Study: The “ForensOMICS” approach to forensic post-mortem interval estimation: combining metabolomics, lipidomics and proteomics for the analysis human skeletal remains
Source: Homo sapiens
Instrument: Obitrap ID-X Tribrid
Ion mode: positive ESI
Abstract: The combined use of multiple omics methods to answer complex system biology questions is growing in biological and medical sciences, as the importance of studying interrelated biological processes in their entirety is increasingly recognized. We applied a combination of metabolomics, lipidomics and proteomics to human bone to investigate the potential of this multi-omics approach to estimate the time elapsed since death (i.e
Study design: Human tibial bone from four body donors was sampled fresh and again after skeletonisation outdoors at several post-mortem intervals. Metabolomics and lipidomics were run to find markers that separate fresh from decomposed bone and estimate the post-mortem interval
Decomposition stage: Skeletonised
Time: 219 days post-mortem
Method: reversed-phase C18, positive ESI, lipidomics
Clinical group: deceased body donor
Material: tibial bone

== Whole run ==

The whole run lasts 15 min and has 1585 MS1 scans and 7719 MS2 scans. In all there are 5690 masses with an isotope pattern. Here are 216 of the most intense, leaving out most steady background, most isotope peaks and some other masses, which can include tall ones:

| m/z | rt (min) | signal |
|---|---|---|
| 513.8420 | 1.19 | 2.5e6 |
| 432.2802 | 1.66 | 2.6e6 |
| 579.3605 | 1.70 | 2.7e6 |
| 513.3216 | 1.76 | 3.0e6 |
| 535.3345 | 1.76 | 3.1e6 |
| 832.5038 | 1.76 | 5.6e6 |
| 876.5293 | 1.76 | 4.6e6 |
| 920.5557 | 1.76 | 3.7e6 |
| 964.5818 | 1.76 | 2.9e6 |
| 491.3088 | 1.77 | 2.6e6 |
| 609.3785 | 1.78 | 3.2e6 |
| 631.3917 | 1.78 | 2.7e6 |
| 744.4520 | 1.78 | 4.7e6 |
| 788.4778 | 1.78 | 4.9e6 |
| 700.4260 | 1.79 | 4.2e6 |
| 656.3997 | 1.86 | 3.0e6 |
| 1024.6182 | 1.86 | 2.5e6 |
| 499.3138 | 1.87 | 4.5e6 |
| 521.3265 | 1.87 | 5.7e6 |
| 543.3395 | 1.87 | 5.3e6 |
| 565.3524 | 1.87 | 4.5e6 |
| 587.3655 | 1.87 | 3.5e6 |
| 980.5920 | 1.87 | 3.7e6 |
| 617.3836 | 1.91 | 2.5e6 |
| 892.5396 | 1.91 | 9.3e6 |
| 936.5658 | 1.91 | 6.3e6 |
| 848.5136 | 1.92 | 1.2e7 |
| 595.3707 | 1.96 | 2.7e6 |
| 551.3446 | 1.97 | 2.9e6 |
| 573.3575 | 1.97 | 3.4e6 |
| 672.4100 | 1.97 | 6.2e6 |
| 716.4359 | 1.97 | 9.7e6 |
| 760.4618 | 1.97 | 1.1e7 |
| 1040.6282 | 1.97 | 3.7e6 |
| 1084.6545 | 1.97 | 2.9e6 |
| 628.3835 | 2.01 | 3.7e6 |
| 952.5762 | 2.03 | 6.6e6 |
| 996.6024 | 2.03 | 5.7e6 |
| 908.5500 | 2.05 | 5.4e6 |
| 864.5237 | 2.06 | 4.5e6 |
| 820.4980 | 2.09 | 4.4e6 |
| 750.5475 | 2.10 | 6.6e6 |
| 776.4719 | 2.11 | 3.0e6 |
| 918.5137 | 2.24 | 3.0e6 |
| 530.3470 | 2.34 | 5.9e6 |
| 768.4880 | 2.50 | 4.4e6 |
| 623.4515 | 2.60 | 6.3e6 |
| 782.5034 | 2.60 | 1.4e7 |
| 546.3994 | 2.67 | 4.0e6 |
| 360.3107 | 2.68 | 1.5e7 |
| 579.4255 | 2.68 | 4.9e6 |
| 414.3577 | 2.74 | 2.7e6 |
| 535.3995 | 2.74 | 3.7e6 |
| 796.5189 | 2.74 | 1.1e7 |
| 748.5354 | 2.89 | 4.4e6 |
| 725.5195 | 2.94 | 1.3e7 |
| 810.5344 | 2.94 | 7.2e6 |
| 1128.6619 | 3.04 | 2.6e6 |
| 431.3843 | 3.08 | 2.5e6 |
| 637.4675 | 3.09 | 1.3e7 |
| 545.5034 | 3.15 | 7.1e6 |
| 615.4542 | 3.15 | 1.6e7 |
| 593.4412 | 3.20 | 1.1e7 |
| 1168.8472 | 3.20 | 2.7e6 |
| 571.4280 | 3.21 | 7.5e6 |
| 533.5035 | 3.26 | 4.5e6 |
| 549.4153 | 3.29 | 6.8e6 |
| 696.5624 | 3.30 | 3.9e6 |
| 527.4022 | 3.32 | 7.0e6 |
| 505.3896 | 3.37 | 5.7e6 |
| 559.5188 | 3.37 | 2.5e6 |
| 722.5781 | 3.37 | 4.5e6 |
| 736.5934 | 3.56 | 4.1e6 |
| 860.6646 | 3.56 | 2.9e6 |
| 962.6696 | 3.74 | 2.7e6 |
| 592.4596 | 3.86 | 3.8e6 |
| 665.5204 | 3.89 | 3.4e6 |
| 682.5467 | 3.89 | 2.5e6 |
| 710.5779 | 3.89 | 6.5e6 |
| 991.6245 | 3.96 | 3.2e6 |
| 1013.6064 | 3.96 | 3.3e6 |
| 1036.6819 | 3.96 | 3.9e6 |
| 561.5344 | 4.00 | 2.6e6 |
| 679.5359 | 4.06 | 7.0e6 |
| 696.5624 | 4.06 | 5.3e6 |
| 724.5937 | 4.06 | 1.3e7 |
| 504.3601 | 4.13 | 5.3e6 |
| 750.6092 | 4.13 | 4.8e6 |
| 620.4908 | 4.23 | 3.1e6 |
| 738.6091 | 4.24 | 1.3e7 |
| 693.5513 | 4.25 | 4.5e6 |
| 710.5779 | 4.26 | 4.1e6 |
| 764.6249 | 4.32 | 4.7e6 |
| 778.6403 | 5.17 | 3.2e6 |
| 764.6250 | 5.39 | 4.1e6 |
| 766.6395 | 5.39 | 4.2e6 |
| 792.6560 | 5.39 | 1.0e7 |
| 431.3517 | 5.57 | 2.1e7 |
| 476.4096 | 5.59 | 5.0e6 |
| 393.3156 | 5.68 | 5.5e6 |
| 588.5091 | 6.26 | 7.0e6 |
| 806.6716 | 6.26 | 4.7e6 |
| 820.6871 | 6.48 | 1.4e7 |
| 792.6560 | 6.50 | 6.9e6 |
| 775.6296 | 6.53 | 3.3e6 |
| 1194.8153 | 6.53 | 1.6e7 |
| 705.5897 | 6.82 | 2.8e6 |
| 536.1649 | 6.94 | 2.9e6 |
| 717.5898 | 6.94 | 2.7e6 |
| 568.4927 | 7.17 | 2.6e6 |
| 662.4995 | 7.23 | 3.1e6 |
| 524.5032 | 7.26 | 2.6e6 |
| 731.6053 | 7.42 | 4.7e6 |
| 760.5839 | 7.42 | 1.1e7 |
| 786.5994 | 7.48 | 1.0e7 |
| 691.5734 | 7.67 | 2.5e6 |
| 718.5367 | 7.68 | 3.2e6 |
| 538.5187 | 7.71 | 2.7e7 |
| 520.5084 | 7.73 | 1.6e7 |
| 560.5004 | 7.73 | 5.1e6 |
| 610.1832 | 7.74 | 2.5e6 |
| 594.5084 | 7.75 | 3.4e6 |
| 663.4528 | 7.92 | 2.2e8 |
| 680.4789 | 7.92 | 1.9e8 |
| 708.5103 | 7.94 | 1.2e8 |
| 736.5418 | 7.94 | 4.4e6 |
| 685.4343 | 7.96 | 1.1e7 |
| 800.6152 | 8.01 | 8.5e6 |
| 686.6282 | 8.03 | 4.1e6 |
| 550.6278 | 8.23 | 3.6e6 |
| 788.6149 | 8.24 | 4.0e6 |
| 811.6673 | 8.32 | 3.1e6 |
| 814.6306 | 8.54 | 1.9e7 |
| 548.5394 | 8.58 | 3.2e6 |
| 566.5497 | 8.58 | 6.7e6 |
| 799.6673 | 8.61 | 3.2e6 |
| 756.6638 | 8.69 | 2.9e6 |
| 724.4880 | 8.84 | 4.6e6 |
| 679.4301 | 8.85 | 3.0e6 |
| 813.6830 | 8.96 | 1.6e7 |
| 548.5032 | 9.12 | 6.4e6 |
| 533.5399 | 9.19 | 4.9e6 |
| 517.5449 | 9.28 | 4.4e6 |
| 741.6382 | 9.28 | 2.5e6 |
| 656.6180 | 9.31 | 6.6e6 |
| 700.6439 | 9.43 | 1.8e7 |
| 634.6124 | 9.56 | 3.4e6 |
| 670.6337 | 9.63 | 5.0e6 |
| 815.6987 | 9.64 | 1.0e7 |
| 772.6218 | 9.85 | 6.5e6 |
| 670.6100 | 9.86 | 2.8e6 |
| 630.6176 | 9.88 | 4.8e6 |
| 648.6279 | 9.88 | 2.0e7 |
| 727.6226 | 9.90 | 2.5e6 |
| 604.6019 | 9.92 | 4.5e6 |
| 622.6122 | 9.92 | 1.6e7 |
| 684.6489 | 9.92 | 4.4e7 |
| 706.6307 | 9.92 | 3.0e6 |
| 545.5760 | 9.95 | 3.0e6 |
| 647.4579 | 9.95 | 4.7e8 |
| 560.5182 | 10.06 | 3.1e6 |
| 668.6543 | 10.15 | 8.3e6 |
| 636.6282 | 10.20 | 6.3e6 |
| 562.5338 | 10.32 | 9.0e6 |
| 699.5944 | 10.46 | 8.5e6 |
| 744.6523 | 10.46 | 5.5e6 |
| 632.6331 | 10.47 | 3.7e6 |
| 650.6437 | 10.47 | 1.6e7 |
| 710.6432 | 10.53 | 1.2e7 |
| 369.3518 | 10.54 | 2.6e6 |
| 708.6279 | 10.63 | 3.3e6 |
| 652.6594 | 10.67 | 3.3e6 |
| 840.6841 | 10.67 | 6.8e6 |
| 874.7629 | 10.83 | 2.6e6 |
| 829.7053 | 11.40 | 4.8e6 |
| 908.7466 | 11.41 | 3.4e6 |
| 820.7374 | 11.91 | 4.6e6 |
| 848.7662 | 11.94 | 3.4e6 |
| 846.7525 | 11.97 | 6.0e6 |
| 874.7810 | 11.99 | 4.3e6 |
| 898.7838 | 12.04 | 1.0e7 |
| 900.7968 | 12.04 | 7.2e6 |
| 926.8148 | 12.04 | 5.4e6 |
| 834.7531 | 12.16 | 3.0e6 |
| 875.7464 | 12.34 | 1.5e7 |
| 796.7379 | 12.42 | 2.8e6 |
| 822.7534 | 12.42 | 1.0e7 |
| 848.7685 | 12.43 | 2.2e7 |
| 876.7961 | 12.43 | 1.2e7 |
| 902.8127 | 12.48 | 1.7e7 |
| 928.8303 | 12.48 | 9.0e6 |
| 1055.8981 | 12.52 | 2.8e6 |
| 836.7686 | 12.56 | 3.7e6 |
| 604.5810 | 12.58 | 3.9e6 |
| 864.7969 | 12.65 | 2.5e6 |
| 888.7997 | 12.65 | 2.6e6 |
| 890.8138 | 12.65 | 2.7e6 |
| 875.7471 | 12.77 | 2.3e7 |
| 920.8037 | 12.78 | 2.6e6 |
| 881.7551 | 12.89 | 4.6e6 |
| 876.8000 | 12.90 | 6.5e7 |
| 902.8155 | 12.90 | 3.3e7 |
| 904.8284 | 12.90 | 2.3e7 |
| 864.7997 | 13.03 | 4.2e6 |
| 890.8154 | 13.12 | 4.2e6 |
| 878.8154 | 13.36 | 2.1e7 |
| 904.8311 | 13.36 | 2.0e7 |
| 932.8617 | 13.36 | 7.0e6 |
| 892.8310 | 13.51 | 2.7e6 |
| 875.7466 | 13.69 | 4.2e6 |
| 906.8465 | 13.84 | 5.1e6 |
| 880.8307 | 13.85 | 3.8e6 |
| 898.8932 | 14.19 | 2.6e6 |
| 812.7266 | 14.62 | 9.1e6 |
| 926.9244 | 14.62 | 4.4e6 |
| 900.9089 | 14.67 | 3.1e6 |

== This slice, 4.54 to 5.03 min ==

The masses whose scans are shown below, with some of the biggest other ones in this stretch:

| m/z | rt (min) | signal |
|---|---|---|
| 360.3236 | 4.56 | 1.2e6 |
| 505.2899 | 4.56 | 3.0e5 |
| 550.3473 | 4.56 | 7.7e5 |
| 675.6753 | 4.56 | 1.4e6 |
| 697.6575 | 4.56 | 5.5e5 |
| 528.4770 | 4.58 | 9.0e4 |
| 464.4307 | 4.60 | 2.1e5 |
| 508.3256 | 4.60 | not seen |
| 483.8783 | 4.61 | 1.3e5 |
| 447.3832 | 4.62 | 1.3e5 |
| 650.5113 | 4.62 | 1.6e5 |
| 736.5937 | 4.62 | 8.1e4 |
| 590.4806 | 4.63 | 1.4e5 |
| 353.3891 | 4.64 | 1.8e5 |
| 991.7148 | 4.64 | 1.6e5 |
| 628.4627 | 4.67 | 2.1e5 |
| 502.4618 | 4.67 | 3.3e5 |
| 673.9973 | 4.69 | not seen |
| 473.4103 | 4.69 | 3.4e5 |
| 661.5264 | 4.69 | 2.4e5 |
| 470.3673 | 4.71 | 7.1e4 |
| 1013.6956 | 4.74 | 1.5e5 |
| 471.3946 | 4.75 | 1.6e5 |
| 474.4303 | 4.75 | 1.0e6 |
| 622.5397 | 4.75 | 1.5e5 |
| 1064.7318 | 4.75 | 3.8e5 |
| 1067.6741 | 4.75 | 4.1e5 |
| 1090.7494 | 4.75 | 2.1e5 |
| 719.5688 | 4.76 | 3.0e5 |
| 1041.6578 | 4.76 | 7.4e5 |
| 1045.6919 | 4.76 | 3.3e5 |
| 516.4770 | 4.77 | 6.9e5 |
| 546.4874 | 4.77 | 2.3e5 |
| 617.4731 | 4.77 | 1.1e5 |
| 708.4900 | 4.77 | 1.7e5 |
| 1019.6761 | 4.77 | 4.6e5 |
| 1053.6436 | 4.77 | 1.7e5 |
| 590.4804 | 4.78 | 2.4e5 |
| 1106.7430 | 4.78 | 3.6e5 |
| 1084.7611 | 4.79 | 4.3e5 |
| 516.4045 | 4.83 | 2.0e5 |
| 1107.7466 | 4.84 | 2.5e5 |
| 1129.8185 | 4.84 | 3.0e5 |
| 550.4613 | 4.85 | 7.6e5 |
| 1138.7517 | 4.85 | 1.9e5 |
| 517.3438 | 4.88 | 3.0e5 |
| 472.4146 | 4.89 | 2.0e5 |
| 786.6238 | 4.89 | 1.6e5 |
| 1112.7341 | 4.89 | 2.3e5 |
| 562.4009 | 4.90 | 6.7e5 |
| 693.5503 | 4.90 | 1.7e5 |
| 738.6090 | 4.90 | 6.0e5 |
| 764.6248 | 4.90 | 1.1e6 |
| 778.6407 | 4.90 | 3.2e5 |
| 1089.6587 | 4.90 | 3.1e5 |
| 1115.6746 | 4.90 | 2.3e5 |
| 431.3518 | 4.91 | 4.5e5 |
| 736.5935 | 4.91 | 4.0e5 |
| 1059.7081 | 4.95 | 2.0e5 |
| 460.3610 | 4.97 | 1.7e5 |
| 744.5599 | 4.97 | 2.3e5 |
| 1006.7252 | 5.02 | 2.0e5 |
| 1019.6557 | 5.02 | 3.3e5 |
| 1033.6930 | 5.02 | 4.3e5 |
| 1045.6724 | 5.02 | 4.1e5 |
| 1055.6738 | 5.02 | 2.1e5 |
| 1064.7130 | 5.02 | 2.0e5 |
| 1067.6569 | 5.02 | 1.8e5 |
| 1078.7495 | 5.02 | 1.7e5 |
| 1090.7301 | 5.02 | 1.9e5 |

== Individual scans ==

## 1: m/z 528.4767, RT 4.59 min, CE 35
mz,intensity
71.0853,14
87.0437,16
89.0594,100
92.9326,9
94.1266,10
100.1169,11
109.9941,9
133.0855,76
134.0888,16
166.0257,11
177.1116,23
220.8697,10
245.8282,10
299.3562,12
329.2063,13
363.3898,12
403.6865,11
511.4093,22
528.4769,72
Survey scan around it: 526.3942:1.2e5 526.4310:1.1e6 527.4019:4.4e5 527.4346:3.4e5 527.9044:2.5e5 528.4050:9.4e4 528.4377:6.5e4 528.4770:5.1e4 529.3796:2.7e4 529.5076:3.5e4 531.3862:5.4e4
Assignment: Best ion formula, uncertain: C35H62NO2+. Another ion of the same compound would help confirm this. The spectrum may be mixed.

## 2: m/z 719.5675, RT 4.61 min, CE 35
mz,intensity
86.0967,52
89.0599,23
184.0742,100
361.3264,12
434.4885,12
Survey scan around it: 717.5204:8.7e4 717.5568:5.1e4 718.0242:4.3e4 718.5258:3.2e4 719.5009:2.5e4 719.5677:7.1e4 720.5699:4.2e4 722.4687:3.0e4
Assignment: Best ion formula, uncertain: C39H80N2O7P+.
Annotated peaks: 86.0967 C5H12N+

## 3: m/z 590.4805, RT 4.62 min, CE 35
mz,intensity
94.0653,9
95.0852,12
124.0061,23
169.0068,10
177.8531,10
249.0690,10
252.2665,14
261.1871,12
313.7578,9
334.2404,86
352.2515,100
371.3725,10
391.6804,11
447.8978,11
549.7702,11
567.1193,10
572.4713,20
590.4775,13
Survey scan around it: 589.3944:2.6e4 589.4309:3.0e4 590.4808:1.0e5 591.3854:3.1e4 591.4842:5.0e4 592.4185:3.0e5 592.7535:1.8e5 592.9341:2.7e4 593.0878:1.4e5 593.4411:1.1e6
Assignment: [M+H]+ of C33H67NO5S; a weak lead is 2-(hexadecanoylamino)-3-hydroxyheptadecane-1-sulfonic acid, CCCCCCCCCCCCCCCC(=O)NC(CS(=O)(=O)O)C(O)CCCCCCCCCCCCCC or something close to it. Class: Fatty Acyls.
Annotated peaks: 94.0653 C6H8N+ | 95.0852 C7H11+ | 124.0061 C2H6NO3S+ | 261.1871 C14H29O2S+ | 334.2404 C17H36NO3S+ | 352.2515 C17H38NO4S+ | 590.4775 C33H68NO5S+ (precursor)
Candidates for C33H67NO5S [M+H]+, with the chance of each: 2-(hexadecanoylamino)-3-hydroxyheptadecane-1-sulfonic acid, CCCCCCCCCCCCCCCC(=O)NC(CS(=O)(=O)O)C(O)CCCCCCCCCCCCCC, p=0.29 | 2-(decanoylamino)-3-hydroxytricosane-1-sulfonic acid, CCCCCCCCCCCCCCCCCCCCC(O)C(CS(=O)(=O)O)NC(=O)CCCCCCCCC, p=0.07 | 3-hydroxy-2-(undecanoylamino)docosane-1-sulfonic acid, CCCCCCCCCCCCCCCCCCCC(O)C(CS(=O)(=O)O)NC(=O)CCCCCCCCCC, p=0.04 | other, p=0.60

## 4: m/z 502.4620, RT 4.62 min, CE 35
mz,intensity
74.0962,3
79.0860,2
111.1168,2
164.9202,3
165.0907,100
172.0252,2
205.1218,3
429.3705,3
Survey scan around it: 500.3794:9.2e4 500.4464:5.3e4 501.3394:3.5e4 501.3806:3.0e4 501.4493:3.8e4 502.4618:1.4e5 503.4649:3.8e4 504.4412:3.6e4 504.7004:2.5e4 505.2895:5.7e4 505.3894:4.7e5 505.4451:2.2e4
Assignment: Fragments with one fitting formula: 165.0907 C10H13O2+. Ranked ion formulas (unconfirmed): C33H60NO2+, score 0.77. Top candidate: [M+H]+ of C33H59NO2.

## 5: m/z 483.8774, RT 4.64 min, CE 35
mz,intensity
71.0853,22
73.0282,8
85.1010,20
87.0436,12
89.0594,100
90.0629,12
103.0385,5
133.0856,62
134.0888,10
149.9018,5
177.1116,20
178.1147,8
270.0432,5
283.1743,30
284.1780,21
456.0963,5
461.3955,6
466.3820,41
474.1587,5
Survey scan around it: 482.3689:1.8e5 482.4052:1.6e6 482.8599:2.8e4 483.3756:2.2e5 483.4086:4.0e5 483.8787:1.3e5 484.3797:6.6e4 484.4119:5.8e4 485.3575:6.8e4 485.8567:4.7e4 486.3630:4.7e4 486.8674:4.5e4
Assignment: Fragments with one fitting formula: 89.0594 C4H9O2+, 87.0436 C4H7O2+, 85.1010 C6H13+, 73.0282 C3H5O2+, 71.0853 C5H11+. The spectrum may be mixed.

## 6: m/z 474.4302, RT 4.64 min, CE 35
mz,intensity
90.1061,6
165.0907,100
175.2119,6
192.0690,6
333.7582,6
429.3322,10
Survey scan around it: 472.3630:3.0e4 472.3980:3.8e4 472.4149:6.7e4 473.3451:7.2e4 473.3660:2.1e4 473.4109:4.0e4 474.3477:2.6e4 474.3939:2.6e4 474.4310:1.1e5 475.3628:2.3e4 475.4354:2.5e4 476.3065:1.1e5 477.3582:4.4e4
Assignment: Fragments with one fitting formula: 165.0907 C10H13O2+. Ranked ion formulas (unconfirmed): C31H56NO2+, score 0.46.

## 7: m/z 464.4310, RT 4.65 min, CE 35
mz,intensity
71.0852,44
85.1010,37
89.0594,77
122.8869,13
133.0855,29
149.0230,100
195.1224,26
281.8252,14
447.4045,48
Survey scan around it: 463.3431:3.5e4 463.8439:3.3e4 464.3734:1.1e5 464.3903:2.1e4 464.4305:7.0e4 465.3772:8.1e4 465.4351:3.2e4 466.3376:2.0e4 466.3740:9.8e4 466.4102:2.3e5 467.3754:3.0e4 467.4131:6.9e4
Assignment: Composition C26H58NO5+; not identified further. Class: Organooxygen compounds. This scan alone may not settle the call. The spectrum may be mixed.
Annotated peaks: 71.0852 C5H11+ | 85.1010 C6H13+ | 195.1224 C8H19O5+ | 447.4045 C26H55O5+

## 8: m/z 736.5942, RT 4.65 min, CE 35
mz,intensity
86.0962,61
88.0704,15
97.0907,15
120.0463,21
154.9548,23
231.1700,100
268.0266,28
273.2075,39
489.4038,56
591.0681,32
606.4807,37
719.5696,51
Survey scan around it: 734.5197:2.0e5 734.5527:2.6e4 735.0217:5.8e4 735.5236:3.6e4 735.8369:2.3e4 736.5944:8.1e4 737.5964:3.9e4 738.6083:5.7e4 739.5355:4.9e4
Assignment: Best ion formula, uncertain: C39H83N3O7P+. Another ion of the same compound would help confirm this.
Annotated peaks: 86.0962 C5H12N+ | 231.1700 C11H23N2O3+ | 719.5696 C39H80N2O7P+

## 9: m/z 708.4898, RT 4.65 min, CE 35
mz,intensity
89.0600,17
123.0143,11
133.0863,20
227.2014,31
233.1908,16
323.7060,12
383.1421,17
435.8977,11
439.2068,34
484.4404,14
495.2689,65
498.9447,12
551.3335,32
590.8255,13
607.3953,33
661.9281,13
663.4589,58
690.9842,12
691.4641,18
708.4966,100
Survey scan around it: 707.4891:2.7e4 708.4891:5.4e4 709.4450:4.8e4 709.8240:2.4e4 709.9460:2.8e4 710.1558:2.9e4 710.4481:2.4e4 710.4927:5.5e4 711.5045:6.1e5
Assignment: Mass differences fit NH3 to 691.4641. Fragments with one fitting formula: 89.0600 C4H9O2+.

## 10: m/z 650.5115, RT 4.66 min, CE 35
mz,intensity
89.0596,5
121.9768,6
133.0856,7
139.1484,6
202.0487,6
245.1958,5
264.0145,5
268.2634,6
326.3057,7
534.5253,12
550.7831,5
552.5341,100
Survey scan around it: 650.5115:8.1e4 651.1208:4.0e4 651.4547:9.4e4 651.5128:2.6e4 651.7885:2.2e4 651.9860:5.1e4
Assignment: Best ion formula, uncertain: C35H73NO7P+.
Annotated peaks: 139.1484 C10H19+ | 268.2634 C17H34NO+ | 552.5341 C35H70NO3+

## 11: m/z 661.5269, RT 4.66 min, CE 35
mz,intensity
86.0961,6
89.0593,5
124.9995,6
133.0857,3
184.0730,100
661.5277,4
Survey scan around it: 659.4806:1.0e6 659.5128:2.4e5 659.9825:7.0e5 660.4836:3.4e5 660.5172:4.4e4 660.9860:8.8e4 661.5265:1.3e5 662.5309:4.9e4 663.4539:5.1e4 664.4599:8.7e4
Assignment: SM 31:1;O2, C36H73N2O6P, [M+H]+; sphingomyelin by its class-specific fragments. Sum composition; the individual chains are not resolved.
Annotated peaks: 86.0961 C5H12N+ | 124.9995 C2H6O4P+ | 184.0730 C5H15NO4P+ | 661.5277 C36H74N2O6P+ (precursor)

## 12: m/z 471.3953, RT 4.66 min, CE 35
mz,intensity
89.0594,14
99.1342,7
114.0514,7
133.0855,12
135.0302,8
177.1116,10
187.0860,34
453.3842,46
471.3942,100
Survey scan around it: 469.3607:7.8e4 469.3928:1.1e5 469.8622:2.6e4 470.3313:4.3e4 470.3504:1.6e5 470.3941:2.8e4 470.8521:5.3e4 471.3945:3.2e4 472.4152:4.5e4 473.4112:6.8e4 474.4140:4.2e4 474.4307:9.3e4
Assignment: Mass differences fit H2O to 453.3842. Fragments with one fitting formula: 135.0302 C5H3N4O+, 89.0594 C4H9O2+. The spectrum may be mixed.

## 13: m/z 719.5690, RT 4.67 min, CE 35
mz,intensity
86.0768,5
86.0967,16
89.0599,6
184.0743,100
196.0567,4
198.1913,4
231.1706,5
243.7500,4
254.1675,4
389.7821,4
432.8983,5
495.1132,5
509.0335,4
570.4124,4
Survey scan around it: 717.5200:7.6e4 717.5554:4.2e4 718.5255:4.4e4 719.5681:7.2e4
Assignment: Best ion formula, uncertain: C39H80N2O7P+. Class: Glycerophospholipids.
Annotated peaks: 86.0967 C5H12N+ | 231.1706 C11H23N2O3+

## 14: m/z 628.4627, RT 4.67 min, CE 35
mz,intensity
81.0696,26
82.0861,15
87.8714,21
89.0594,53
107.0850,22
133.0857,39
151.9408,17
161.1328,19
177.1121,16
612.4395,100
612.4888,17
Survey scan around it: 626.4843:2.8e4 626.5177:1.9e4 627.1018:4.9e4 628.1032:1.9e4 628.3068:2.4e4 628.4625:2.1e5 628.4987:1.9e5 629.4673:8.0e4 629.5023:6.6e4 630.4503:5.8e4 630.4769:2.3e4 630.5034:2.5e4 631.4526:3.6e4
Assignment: Best ion formula, uncertain: C31H66NO11+. This spectrum alone may not be enough to confirm it. The spectrum may be mixed.
Annotated peaks: 81.0696 C6H9+ | 89.0594 C4H9O2+ | 107.0850 C8H11+ | 161.1328 C12H17+ | 177.1121 C8H17O4+
Candidates for C31H62O11 [M+NH4]+, with the chance of each: CCCCCCCCCCCCCOCCOCCOCCOCCOCCOCCOCCOCCOCC(=O)O, p=0.32 | other, p=0.68

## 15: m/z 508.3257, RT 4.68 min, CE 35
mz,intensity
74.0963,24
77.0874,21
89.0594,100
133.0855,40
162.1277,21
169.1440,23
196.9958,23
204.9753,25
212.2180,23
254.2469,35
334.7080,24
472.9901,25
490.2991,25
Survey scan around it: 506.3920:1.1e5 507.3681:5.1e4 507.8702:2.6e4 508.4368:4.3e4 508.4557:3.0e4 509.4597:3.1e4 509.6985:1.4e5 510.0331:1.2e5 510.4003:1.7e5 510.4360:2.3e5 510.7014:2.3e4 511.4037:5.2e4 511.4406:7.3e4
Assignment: Best ion formula, uncertain: C28H46NO7+.
Annotated peaks: 74.0963 C4H12N+ | 162.1277 C11H16N+ | 254.2469 C16H32NO+

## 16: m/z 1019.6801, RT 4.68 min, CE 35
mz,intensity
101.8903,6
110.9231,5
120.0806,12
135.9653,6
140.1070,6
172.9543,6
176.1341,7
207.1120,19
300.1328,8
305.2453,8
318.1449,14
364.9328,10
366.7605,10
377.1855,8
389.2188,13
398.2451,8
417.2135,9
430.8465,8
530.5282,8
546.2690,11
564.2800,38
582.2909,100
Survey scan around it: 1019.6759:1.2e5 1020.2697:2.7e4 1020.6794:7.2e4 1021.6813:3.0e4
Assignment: Fragments with one fitting formula: 140.1070 C8H14NO+, 120.0806 C8H10N+.

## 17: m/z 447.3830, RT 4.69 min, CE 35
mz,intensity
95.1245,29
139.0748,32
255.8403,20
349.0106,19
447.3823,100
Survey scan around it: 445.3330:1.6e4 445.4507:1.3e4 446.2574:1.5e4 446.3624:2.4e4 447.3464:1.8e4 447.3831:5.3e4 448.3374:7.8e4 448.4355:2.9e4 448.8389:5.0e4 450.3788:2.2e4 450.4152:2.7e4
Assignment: Best ion formula, uncertain: C29H51O3+. This scan alone may not settle the call.

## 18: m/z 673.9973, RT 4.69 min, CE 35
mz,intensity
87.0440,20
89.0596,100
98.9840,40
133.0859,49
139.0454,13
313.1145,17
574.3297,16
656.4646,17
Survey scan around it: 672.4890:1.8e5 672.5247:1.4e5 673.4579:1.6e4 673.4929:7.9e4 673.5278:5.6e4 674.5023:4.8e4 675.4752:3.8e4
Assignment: Fragments with one fitting formula: 89.0596 C4H9O2+, 87.0440 C4H7O2+.

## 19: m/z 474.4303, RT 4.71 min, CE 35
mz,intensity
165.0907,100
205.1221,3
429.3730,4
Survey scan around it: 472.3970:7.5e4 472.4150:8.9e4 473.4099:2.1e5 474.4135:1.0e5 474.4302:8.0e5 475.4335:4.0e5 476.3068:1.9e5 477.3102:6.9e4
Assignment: Best ion formula, uncertain: C31H56NO2+.
Annotated peaks: 165.0907 C10H13O2+

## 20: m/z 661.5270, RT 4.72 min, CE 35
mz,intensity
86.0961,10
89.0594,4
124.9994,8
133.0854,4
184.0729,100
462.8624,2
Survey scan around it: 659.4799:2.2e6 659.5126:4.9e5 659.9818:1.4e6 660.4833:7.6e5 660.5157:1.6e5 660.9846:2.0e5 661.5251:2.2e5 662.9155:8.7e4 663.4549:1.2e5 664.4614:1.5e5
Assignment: sphingomyelin; SM 31:1;O2; C36H73N2O6P; [M+H]+. Only the total of carbons and double bonds is known.
Annotated peaks: 86.0961 C5H12N+ | 124.9994 C2H6O4P+ | 184.0729 C5H15NO4P+

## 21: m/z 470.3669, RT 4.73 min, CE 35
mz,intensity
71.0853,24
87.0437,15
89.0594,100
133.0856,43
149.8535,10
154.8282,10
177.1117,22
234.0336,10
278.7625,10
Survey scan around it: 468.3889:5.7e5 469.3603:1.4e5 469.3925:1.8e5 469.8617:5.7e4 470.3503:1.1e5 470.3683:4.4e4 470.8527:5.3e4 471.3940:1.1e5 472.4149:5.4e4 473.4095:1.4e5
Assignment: Best ion formula, uncertain: C23H52NO8+. The spectrum may be mixed.
Annotated peaks: 71.0853 C5H11+ | 87.0437 C4H7O2+ | 89.0594 C4H9O2+ | 177.1117 C8H17O4+
Candidates for C23H48O8 [M+NH4]+, with the chance of each: CCCCCCCCCOCCOCCOCCOCCOCCOCCOCCO, p=0.29 | other, p=0.71

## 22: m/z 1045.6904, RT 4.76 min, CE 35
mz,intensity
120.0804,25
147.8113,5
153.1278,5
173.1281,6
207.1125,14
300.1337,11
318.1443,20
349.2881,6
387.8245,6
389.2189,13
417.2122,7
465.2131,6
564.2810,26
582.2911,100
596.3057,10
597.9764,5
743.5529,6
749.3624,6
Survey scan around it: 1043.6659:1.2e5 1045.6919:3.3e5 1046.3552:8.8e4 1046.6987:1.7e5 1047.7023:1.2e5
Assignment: Fragments with one fitting formula: 173.1281 C8H17N2O2+, 120.0804 C8H10N+.

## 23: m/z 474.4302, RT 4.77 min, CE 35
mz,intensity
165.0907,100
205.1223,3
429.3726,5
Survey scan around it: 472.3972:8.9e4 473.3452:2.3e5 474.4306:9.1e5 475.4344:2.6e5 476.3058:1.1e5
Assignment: Best ion formula, uncertain: C31H56NO2+.
Annotated peaks: 165.0907 C10H13O2+ | 429.3726 C29H49O2+

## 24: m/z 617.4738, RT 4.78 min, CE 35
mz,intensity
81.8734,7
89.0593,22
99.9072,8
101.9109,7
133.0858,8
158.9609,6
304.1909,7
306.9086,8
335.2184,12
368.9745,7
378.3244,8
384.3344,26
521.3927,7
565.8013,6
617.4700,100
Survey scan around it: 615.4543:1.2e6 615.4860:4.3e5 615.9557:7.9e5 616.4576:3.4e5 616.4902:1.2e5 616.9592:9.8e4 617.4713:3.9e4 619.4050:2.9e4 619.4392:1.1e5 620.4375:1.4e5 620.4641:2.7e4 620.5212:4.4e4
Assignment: Likely formula C36H66O6 ([M+Na]+, ion C36H66NaO6+). Class: Fatty Acyls. This scan alone may not settle the call. The spectrum may be mixed.
Annotated peaks: 335.2184 C18H32NaO4+ | 617.4700 C36H66NaO6+ (precursor)

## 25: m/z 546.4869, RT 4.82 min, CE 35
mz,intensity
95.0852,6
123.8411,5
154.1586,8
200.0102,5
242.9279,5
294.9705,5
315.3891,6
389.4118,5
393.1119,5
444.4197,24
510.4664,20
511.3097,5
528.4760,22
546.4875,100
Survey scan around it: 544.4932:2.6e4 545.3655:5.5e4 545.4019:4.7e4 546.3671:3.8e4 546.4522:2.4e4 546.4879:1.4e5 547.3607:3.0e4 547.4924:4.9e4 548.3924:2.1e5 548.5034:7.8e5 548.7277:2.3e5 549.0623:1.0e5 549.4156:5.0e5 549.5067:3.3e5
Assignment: Best ion formula, uncertain: C35H64NO3+.
Annotated peaks: 95.0852 C7H11+ | 154.1586 C10H20N+ | 389.4118 C28H53+ | 444.4197 C30H54NO+ | 510.4664 C35H60NO+ | 528.4760 C35H62NO2+ | 546.4875 C35H64NO3+ (precursor)

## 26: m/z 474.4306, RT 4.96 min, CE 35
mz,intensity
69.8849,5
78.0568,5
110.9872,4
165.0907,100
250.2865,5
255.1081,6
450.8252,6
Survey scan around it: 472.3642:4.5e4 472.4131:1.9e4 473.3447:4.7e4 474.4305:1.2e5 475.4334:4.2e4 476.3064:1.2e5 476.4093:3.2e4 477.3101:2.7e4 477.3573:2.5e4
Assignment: Best ion formula, uncertain: C31H56NO2+. This scan alone may not settle the call.
Annotated peaks: 165.0907 C10H13O2+

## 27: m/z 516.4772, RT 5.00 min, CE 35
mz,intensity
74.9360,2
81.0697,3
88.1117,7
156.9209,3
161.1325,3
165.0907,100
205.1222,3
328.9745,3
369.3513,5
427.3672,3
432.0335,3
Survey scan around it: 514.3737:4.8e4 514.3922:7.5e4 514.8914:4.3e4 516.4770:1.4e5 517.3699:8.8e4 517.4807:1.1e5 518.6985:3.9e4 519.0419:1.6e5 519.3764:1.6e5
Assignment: Best ion formula, uncertain: C34H62NO2+.
Annotated peaks: 88.1117 C5H14N+ | 165.0907 C10H13O2+ | 369.3513 C27H45+

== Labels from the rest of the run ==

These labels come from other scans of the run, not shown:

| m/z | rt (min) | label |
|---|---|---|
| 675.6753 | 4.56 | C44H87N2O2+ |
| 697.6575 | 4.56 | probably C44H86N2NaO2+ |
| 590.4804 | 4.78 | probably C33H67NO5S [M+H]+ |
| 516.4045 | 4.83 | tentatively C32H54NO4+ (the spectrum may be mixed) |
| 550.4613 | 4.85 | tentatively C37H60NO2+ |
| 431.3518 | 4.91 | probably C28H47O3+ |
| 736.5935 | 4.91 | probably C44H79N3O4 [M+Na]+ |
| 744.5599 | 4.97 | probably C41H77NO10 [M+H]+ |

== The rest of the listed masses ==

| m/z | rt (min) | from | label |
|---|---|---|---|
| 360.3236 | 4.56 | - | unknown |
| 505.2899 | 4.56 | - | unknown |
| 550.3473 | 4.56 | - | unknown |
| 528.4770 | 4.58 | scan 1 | tentatively C35H62NO2+ (the spectrum may be mixed) |
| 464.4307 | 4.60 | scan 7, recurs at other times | probably C26H58NO5+ (the spectrum may be mixed) (perhaps background, or a peak's tail) |
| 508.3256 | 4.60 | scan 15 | tentatively C28H46NO7+ (not in the survey scan, so doubtful) |
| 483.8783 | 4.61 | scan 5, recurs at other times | unknown (perhaps background, or a peak's tail) |
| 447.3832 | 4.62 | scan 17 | tentatively C29H51O3+ |
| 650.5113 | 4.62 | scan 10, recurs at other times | tentatively C35H73NO7P+ (perhaps background, or a peak's tail) |
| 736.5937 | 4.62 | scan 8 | tentatively C39H83N3O7P+ |
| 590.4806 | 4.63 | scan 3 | tentatively 2-(hexadecanoylamino)-3-hydroxyheptadecane-1-sulfonic acid or an isomer, C33H67NO5S [M+H]+ |
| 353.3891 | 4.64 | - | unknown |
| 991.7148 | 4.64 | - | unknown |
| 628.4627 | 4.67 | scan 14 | tentatively C31H66NO11+ (the spectrum may be mixed) |
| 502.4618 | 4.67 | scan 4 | unknown |
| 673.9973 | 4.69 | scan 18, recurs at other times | unknown (perhaps background, or a peak's tail) |
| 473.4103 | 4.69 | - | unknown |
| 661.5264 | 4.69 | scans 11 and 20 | SM 31:1;O2, C36H73N2O6P [M+H]+ |
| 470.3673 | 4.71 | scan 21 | tentatively C23H52NO8+ (the spectrum may be mixed) |
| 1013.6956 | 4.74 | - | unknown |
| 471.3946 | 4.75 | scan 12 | unknown |
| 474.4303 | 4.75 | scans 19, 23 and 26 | tentatively C31H56NO2+ |
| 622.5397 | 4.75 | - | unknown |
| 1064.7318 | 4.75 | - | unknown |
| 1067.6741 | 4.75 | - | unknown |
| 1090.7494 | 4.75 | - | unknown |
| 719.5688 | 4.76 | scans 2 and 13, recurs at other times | tentatively C39H80N2O7P+ (perhaps background, or a peak's tail) |
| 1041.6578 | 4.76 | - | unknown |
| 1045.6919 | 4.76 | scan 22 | unknown |
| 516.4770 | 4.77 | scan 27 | tentatively C34H62NO2+ |
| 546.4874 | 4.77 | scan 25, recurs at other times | tentatively C35H64NO3+ (perhaps background, or a peak's tail) |
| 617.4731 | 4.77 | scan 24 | probably C36H66O6 [M+Na]+ (the spectrum may be mixed) |
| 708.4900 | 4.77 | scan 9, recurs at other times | unknown (perhaps background, or a peak's tail) |
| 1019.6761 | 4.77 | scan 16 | unknown |
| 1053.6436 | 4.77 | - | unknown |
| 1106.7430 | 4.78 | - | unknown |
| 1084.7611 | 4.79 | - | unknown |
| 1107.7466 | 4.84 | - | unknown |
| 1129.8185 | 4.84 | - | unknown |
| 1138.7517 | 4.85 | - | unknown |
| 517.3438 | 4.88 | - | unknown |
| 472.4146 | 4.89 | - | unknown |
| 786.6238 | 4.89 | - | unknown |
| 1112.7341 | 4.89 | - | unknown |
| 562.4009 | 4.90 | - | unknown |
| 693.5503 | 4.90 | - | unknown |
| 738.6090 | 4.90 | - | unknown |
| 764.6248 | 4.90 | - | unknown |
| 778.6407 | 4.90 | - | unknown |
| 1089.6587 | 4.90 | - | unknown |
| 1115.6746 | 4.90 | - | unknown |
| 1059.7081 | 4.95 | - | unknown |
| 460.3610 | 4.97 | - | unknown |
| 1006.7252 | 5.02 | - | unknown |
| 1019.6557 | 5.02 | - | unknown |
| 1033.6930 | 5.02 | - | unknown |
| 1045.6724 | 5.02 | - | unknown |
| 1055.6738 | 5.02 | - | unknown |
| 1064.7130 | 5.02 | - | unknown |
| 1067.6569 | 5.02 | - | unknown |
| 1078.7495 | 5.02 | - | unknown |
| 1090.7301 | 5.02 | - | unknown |